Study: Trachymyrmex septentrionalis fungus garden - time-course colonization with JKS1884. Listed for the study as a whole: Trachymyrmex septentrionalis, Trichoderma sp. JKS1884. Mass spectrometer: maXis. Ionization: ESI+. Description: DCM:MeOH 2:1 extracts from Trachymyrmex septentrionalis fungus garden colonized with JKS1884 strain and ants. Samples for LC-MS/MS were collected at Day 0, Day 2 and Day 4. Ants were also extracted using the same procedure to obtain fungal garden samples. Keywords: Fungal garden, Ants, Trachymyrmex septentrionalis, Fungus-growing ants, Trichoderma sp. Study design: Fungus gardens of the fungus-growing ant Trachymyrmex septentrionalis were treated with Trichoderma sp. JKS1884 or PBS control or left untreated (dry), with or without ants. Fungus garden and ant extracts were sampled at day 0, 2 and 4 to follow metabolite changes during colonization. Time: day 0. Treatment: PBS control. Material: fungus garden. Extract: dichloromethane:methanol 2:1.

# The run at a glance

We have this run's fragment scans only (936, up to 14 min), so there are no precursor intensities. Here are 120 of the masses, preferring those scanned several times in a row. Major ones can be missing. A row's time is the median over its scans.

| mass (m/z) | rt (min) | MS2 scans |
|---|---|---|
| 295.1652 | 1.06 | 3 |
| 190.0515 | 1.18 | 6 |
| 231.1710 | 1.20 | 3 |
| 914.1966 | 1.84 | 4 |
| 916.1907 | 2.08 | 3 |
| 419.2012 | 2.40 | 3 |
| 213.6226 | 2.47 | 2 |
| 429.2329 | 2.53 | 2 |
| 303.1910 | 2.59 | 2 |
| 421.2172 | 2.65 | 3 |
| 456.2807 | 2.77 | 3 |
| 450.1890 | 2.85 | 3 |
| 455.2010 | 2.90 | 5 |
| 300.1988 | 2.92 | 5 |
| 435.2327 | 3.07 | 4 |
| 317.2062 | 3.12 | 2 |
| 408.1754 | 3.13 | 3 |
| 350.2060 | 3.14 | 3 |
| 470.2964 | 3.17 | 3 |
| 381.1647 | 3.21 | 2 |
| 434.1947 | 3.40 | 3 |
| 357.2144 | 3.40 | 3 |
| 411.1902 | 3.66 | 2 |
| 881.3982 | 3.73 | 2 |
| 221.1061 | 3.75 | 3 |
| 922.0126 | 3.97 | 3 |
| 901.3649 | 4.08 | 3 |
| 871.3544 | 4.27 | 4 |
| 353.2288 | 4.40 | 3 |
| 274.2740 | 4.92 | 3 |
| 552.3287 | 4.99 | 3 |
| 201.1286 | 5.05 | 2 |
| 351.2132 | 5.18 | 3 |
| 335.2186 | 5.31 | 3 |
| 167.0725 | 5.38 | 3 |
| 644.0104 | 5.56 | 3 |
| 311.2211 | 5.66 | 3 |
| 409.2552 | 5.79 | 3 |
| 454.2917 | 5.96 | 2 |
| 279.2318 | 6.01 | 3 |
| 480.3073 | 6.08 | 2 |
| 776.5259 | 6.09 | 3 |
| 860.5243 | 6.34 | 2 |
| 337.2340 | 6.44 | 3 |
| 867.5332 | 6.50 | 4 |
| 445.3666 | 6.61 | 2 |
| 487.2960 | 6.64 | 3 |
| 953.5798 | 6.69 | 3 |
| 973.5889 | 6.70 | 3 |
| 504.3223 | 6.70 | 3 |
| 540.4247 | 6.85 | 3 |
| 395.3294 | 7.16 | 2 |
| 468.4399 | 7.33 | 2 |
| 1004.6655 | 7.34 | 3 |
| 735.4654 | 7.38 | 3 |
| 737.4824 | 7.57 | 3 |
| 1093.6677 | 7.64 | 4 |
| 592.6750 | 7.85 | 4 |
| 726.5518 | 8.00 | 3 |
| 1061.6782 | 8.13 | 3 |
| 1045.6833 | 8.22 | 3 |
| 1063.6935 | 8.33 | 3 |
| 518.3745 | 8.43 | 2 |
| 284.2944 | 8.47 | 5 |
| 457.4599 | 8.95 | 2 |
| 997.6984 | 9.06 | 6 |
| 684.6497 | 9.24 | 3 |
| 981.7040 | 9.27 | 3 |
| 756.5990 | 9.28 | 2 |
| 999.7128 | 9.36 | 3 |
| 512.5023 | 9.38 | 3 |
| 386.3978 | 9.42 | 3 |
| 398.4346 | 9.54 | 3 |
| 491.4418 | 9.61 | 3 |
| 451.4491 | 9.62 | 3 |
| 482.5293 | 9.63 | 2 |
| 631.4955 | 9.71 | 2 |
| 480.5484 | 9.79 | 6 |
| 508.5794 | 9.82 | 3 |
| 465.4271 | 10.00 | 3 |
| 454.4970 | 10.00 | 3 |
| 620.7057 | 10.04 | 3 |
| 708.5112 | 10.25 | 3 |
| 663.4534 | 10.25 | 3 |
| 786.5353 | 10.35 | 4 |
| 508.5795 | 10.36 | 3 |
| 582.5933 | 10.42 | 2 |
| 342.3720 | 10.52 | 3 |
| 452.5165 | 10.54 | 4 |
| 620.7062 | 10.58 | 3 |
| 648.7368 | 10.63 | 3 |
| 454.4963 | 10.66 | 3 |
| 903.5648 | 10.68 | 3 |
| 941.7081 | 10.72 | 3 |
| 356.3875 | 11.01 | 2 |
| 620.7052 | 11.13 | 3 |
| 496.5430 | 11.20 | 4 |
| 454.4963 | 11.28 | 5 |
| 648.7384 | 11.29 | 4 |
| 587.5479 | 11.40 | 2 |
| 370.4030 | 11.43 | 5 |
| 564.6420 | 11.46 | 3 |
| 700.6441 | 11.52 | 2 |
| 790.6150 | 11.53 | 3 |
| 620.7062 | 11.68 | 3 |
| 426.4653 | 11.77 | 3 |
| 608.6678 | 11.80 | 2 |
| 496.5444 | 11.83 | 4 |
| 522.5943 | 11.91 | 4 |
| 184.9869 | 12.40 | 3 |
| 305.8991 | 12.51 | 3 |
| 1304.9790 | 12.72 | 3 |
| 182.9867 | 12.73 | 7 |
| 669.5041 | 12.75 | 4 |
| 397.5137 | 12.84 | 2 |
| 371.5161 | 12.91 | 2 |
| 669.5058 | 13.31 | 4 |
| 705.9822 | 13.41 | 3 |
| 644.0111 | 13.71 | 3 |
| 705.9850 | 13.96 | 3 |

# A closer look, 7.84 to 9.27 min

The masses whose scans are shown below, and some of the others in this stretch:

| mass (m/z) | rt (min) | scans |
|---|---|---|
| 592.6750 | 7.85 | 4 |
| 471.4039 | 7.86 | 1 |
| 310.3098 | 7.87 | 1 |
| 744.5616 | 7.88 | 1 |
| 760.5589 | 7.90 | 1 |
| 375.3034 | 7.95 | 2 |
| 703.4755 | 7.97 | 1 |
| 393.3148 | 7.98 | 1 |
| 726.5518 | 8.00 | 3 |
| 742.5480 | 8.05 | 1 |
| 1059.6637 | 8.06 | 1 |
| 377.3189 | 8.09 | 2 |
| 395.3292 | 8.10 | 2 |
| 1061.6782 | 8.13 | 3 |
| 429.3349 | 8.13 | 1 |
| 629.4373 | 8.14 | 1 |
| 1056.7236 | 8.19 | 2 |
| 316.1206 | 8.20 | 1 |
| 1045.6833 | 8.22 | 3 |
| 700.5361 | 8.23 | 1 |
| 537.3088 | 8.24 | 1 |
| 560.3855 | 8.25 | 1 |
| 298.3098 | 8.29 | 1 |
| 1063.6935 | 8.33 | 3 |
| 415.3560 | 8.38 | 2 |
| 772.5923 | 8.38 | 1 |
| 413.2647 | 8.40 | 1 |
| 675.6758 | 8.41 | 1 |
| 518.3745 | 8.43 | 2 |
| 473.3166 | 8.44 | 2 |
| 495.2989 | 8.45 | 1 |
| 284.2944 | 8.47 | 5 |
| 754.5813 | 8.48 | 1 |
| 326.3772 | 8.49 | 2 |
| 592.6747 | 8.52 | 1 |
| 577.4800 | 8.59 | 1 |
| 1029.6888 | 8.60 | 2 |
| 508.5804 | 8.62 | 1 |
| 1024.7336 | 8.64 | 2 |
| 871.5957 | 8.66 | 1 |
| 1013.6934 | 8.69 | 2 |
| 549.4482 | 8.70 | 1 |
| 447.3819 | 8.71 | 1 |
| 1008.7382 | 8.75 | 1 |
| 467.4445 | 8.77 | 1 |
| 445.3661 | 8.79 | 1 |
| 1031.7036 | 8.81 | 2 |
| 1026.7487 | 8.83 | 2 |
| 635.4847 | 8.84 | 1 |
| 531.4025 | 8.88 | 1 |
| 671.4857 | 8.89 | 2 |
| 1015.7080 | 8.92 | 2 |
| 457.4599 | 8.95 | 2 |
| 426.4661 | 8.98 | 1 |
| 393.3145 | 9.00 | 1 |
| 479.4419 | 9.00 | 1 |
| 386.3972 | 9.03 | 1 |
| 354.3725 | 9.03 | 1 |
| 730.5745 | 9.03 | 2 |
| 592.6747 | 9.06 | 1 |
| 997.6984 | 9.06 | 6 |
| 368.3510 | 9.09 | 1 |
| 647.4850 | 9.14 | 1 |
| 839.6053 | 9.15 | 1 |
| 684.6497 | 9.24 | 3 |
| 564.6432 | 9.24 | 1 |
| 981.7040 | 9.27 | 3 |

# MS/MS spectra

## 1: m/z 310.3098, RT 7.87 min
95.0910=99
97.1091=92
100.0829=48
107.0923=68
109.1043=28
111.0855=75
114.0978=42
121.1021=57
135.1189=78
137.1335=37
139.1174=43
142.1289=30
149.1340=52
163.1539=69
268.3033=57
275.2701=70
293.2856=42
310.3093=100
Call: Neutral losses: NH3 to 293.2856. By mass alone: 137.1335 C10H17+. Formula: undetermined. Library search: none.

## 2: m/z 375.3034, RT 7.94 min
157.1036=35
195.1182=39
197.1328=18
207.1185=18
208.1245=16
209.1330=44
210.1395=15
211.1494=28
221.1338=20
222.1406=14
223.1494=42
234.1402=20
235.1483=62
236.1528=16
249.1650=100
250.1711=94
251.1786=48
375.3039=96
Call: Best ion formula, uncertain: C28H39+. Another ion of the same compound would help confirm this.
Assigned peaks: m/z 375.3039 precursor; m/z 249.1650 C19H21+; m/z 235.1483 C18H19+; m/z 234.1402 C18H18+•; m/z 223.1494 C17H19+; m/z 222.1406 C17H18+•; m/z 221.1338 C17H17+; m/z 211.1494 C16H19+; m/z 209.1330 C16H17+; m/z 208.1245 C16H16+•; m/z 207.1185 C16H15+; m/z 197.1328 C15H17+; m/z 195.1182 C15H15+

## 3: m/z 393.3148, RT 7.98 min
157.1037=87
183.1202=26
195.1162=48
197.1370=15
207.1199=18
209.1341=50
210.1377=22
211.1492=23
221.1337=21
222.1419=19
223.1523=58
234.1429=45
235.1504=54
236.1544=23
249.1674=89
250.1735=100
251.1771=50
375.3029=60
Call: Best ion formula, uncertain: C28H41O+. Another ion of the same compound would help confirm this.

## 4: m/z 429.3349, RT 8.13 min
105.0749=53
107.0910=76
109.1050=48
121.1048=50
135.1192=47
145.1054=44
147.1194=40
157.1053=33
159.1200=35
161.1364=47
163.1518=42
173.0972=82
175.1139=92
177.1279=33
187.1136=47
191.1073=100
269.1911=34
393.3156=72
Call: Neutral losses: 2 H2O to 393.3156. Candidate ion formulas, none certain: C28H45O3+ 0.73. The first would be C28H44O3 as [M+H]+. Assuming C28H45O3+: peaks explained: 393.3156 C28H41O+, 269.1911 C19H25O+, 191.1073 C12H15O2+, 187.1136 C13H15O+, 177.1279 C12H17O+, 175.1139 C12H15O+, 173.0972 C12H13O+. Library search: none.

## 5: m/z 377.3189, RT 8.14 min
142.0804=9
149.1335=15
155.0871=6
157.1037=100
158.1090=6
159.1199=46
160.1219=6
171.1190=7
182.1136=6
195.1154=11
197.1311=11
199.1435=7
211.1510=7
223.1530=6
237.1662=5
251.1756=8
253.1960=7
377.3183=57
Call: By mass alone: 155.0871 C12H11+, 149.1335 C11H17+. Formula: undetermined. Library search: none.

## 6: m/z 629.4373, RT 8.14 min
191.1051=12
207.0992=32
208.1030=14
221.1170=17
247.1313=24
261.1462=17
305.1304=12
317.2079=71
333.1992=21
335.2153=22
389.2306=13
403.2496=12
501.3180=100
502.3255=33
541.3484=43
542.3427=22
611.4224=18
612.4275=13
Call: Best ion formula, uncertain: C36H62NaO7+.

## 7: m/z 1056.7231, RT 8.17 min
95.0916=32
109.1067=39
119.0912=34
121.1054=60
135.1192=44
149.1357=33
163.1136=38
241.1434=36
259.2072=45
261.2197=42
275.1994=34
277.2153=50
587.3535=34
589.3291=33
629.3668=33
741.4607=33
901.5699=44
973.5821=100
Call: By mass alone: 163.1136 C11H15O+. Formula: undetermined. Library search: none.

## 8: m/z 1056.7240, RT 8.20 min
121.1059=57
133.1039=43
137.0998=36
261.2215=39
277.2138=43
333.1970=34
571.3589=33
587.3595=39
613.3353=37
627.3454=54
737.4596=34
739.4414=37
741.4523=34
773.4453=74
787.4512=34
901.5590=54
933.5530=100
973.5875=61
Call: Formula: undetermined. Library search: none.

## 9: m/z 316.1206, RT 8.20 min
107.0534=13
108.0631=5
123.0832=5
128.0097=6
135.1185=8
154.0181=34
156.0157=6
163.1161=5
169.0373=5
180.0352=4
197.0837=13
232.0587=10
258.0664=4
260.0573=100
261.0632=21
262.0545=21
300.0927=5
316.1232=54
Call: The ion is C17H19ClN3O+. This scan alone may not settle the call.

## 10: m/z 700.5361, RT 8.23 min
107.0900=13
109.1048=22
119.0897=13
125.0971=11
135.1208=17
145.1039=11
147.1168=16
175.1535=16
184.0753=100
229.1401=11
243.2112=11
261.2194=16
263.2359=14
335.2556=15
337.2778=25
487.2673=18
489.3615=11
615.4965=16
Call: By mass alone: 125.0971 C8H13O+. Formula: undetermined. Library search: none.

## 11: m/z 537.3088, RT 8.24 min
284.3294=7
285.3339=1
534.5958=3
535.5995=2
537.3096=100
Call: Best ion formula, uncertain: C31H47NaO4P+. Another ion of the same compound would help confirm this.

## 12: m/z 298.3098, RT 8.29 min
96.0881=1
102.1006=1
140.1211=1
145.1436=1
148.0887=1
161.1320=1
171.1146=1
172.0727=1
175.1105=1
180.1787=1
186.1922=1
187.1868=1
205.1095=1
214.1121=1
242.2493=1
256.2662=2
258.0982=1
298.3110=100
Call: Likely formula C19H39NO ([M+H]+, ion C19H40NO+).

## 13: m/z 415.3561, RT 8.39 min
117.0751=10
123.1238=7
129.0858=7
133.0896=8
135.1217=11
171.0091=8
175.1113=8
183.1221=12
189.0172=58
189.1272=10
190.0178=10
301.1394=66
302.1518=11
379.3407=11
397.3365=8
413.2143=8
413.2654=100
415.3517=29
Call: The ion is C28H47O2+. This scan alone may not settle the call. Some main peaks are unassigned, so the spectrum may be mixed.

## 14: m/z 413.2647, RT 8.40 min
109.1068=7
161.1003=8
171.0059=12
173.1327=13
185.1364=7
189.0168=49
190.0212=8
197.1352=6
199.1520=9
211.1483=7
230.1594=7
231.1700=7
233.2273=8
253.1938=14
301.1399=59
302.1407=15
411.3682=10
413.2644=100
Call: Formula: undetermined. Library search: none.

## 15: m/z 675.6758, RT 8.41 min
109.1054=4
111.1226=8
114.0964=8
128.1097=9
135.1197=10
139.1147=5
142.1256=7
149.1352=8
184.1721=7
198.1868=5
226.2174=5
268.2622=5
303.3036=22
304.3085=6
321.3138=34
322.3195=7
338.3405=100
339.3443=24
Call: The ion is C44H87N2O2+. Another ion of the same compound would help confirm this.

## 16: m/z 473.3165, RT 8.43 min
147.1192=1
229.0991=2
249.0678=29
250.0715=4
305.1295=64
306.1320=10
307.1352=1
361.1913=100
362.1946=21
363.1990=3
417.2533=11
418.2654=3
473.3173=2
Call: Candidate ion formulas, none certain: C31H41N2O2+ 0.17. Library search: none.

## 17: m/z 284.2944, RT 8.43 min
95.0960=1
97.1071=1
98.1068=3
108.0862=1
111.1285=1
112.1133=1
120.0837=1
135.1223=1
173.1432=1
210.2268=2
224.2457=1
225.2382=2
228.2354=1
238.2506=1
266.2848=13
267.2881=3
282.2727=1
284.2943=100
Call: Likely formula C18H37NO ([M+H]+, ion C18H38NO+).
Assigned peaks: m/z 284.2943 precursor; m/z 266.2848 C18H36N+ (H2O lost); m/z 112.1133 C7H14N+

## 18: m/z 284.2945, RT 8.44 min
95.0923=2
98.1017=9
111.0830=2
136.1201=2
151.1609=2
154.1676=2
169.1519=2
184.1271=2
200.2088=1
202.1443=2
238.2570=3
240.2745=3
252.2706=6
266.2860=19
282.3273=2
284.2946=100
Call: Likely formula C18H37NO ([M+H]+, ion C18H38NO+).
Assigned peaks: m/z 284.2946 precursor; m/z 266.2860 C18H36N+ (H2O lost); m/z 252.2706 C17H34N+ (CH4O lost)

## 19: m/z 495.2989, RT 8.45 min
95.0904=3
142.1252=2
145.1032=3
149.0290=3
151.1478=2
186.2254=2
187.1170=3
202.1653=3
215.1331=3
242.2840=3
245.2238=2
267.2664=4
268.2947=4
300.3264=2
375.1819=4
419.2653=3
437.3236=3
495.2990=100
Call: The ion is C29H45NaO3P+. Another ion of the same compound would help confirm this.

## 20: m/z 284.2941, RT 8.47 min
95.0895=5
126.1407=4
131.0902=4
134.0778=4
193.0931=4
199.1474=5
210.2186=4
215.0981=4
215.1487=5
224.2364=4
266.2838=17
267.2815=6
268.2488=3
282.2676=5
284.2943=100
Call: Likely formula C18H37NO ([M+H]+, ion C18H38NO+).

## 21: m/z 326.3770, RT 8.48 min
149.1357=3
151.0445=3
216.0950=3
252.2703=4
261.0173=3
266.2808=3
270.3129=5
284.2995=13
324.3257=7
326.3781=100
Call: Best ion formula, uncertain: C22H48N+. This scan alone may not settle the call.

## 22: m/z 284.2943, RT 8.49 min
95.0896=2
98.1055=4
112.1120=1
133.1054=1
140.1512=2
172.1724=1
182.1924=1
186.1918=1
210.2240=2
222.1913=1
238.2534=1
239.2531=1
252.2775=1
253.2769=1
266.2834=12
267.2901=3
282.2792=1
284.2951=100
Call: The ion is C18H38NO+. This scan alone may not settle the call.

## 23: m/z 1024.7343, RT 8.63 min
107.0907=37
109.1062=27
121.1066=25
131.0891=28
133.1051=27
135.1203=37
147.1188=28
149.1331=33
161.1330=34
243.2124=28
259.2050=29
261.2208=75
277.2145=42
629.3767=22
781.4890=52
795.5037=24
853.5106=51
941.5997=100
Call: By mass alone: 161.1330 C12H17+, 149.1331 C11H17+. Formula: undetermined. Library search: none.

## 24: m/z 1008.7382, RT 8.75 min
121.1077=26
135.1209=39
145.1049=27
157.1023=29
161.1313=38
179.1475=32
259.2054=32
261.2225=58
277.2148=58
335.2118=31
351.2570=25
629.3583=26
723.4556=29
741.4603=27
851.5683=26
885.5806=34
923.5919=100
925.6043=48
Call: By mass alone: 157.1023 C12H13+. Formula: undetermined. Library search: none.

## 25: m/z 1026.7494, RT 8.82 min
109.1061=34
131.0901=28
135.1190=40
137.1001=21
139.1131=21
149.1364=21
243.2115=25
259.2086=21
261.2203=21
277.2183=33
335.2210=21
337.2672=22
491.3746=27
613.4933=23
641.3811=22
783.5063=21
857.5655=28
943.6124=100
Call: Best ion formula, uncertain: C61H105NO9P+. This scan alone may not settle the call.

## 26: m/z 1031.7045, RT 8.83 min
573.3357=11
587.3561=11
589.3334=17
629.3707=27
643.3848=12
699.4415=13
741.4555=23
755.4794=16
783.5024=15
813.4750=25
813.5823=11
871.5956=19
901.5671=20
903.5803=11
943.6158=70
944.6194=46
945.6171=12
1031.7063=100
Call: Best ion formula, uncertain: C61H101NaO9P+. Another ion of the same compound would help confirm this.

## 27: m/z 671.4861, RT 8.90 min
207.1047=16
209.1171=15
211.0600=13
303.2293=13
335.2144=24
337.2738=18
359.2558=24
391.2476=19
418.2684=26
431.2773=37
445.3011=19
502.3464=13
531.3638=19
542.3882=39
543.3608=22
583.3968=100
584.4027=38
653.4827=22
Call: Best ion formula, uncertain: C39H68NaO7+.
Assigned peaks: m/z 653.4827 C39H66NaO6+ (H2O lost); m/z 583.3968 C34H56NaO6+ (C5H12O lost); m/z 431.2773 C24H40NaO5+; m/z 418.2684 C23H39NaO5+•; m/z 359.2558 C21H36NaO3+; m/z 303.2293 C18H32NaO2+

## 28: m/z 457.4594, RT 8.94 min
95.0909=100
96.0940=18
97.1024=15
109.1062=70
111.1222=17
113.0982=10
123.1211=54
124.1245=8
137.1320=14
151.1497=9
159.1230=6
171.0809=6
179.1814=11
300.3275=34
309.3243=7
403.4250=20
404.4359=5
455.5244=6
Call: Likely formula C29H60O3 ([M+H]+, ion C29H61O3+). Some main peaks are unassigned, so the spectrum may be mixed.

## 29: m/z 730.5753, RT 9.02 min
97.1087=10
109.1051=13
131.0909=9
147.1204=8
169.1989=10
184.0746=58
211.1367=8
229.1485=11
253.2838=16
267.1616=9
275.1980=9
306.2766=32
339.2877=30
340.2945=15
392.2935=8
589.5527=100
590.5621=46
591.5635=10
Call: Best ion formula, uncertain: C41H81NO7P+. This scan alone may not settle the call.
Assigned peaks: m/z 392.2935 C20H43NO4P+; m/z 267.1616 C15H23O4+; m/z 229.1485 C15H19NO+•; m/z 184.0746 C5H15NO4P+

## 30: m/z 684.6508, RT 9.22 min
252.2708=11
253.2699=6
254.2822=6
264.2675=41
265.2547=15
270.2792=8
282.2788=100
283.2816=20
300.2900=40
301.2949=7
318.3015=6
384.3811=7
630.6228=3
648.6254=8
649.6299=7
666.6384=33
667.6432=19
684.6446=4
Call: Tentatively the lipid Cer 42:0;O4 (C42H85NO5, [M+H]+).
Assigned peaks: m/z 666.6384 C42H84NO4+ (H2O lost); m/z 318.3015 C18H40NO3+; m/z 300.2900 C18H38NO2+; m/z 282.2788 C18H36NO+; m/z 270.2792 C17H36NO+; m/z 265.2547 C18H33O+; m/z 252.2708 C17H34N+

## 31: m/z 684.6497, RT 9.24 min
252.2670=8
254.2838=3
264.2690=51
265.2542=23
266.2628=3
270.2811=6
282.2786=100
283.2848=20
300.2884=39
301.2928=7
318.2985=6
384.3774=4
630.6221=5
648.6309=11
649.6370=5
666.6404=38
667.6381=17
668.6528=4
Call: The ion is C42H86NO5+. This scan alone may not settle the call.

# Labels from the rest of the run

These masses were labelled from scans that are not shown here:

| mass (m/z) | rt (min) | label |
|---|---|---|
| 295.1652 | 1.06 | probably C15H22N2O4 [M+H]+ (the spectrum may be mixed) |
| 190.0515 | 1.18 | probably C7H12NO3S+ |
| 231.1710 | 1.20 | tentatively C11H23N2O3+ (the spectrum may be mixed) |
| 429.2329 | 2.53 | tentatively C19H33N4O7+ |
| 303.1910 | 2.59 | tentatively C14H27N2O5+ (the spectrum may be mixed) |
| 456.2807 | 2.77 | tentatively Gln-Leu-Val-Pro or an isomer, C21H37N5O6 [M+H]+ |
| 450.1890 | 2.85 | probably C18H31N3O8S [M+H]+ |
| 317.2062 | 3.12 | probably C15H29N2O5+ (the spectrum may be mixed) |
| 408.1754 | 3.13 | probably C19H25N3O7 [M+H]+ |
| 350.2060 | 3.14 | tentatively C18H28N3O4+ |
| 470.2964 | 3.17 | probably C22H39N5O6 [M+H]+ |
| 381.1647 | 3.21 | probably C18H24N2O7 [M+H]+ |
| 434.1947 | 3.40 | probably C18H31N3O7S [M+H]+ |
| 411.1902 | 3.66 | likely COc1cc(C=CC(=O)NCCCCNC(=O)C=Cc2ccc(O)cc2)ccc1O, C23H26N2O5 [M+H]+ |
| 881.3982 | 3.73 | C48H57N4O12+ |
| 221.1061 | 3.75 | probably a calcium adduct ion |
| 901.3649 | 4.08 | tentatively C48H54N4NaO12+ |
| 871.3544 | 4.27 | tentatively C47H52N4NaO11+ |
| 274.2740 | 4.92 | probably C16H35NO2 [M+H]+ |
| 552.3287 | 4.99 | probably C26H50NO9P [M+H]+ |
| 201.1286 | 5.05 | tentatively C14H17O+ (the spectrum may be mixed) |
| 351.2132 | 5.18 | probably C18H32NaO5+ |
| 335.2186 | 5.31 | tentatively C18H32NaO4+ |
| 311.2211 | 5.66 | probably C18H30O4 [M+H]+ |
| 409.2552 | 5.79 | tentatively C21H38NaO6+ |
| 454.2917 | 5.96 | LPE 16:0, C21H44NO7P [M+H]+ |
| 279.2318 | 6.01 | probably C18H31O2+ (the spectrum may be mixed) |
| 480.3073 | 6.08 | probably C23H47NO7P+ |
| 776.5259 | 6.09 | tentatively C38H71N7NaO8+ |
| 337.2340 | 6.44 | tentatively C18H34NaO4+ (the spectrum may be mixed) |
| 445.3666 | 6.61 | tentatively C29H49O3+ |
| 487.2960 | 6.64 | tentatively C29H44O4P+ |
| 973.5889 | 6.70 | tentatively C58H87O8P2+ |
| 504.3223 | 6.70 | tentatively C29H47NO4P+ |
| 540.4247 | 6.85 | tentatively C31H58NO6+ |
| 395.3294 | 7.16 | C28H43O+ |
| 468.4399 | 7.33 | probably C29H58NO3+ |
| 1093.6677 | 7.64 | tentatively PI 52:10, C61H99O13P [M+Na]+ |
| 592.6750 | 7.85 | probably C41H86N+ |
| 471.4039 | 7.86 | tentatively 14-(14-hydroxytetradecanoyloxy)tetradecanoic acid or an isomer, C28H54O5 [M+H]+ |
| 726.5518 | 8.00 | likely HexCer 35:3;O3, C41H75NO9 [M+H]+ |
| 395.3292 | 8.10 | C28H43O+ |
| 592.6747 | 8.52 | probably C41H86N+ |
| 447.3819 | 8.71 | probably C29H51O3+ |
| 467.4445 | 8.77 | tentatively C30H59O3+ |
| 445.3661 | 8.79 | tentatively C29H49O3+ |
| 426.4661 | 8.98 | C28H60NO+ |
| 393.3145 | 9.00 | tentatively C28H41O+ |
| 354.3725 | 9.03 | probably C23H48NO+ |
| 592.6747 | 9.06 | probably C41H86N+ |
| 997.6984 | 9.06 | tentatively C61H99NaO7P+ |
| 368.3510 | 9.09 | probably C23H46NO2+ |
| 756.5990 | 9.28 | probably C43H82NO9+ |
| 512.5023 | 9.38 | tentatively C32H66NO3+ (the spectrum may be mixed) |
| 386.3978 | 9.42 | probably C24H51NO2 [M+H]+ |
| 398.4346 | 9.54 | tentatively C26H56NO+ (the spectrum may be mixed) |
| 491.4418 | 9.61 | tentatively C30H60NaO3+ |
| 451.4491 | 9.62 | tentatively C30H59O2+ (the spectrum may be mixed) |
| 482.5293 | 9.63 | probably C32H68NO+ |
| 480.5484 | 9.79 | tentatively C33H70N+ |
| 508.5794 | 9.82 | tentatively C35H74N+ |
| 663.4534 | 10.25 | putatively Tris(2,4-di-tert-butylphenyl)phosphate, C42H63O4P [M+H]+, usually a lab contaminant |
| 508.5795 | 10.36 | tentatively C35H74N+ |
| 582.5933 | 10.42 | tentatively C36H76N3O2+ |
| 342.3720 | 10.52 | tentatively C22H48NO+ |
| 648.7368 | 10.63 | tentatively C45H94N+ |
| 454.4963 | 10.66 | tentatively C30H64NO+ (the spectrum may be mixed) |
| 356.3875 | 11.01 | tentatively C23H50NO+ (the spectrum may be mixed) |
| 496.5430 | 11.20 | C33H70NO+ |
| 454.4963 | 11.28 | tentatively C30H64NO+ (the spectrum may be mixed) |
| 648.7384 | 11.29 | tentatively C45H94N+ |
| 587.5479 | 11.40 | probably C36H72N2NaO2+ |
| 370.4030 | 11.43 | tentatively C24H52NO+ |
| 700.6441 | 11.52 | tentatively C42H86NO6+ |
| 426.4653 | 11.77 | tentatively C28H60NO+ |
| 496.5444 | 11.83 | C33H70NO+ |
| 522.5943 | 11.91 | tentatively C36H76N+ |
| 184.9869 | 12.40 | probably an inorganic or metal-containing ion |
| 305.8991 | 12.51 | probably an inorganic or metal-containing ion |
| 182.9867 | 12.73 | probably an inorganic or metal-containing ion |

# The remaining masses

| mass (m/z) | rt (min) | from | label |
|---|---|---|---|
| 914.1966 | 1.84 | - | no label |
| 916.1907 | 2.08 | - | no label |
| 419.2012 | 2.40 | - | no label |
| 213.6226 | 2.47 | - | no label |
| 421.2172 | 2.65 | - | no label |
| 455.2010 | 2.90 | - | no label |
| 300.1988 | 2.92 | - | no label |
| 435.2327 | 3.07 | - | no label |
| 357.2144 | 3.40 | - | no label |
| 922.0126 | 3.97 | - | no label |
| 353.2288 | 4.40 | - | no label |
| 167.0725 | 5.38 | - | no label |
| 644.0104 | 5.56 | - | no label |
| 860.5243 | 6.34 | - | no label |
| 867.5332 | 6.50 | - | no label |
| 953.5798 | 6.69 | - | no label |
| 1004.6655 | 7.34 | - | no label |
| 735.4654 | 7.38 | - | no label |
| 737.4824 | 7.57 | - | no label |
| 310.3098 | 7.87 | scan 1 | no label |
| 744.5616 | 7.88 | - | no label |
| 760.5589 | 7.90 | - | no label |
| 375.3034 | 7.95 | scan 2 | tentatively C28H39+ |
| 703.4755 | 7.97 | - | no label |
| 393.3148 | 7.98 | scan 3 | tentatively C28H41O+ |
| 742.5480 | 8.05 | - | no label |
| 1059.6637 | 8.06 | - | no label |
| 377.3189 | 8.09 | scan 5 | no label |
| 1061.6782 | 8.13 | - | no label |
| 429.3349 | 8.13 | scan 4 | no label |
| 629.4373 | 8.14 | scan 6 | tentatively C36H62NaO7+ |
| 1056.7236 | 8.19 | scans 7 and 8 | no label |
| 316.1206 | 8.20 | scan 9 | probably C17H19ClN3O+ |
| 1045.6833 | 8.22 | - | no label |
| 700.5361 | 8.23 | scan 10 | no label |
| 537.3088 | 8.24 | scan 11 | tentatively C31H47NaO4P+ |
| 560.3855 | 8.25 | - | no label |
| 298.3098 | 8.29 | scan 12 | probably C19H39NO [M+H]+ |
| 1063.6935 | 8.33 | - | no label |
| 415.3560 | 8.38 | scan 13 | probably C28H47O2+ (the spectrum may be mixed) |
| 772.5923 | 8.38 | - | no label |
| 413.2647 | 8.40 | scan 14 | no label |
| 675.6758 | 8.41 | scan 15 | probably C44H87N2O2+ |
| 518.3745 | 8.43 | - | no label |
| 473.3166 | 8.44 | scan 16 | no label |
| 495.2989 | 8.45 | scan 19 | probably C29H45NaO3P+ |
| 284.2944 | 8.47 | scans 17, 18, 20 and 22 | probably C18H37NO [M+H]+ |
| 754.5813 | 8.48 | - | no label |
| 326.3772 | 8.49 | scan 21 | tentatively C22H48N+ |
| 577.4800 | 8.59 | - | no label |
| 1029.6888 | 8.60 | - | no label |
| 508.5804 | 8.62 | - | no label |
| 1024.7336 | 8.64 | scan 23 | no label |
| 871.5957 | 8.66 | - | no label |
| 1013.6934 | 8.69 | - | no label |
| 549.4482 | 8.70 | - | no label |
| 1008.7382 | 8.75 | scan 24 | no label |
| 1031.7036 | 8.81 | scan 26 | tentatively C61H101NaO9P+ |
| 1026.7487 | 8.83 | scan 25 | tentatively C61H105NO9P+ |
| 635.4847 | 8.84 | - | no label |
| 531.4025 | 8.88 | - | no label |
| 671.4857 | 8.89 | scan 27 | tentatively C39H68NaO7+ |
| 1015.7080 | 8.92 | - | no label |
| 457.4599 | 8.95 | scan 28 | probably C29H60O3 [M+H]+ (the spectrum may be mixed) |
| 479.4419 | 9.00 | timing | probably [M+Na]+ of the molecule that gives 457.4599 (C29H60O3) |
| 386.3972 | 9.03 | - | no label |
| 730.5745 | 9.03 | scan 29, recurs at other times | tentatively C41H81NO7P+ (perhaps background, or a peak's tail) |
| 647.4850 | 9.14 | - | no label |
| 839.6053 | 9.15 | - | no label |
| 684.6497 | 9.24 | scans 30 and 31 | tentatively Cer 42:0;O4, C42H85NO5 [M+H]+ |
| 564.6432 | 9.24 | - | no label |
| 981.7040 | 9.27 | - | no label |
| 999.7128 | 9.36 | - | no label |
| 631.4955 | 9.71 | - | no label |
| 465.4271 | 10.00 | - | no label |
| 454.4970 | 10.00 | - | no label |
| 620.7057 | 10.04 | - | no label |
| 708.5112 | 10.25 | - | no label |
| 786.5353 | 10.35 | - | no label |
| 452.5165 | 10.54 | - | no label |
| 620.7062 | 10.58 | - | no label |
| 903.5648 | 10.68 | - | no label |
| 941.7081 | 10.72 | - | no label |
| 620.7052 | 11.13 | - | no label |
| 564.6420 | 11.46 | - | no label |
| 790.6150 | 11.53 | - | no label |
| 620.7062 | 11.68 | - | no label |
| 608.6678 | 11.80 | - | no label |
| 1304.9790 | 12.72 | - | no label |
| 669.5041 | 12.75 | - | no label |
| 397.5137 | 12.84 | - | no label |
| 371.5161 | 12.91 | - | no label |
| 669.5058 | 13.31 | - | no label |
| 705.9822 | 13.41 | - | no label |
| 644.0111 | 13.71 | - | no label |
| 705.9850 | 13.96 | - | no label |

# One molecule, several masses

- At 8.95 min, 2 masses probably come from one molecule, C29H60O3: 457.4599 [M+H]+ and 479.4419 [M+Na]+.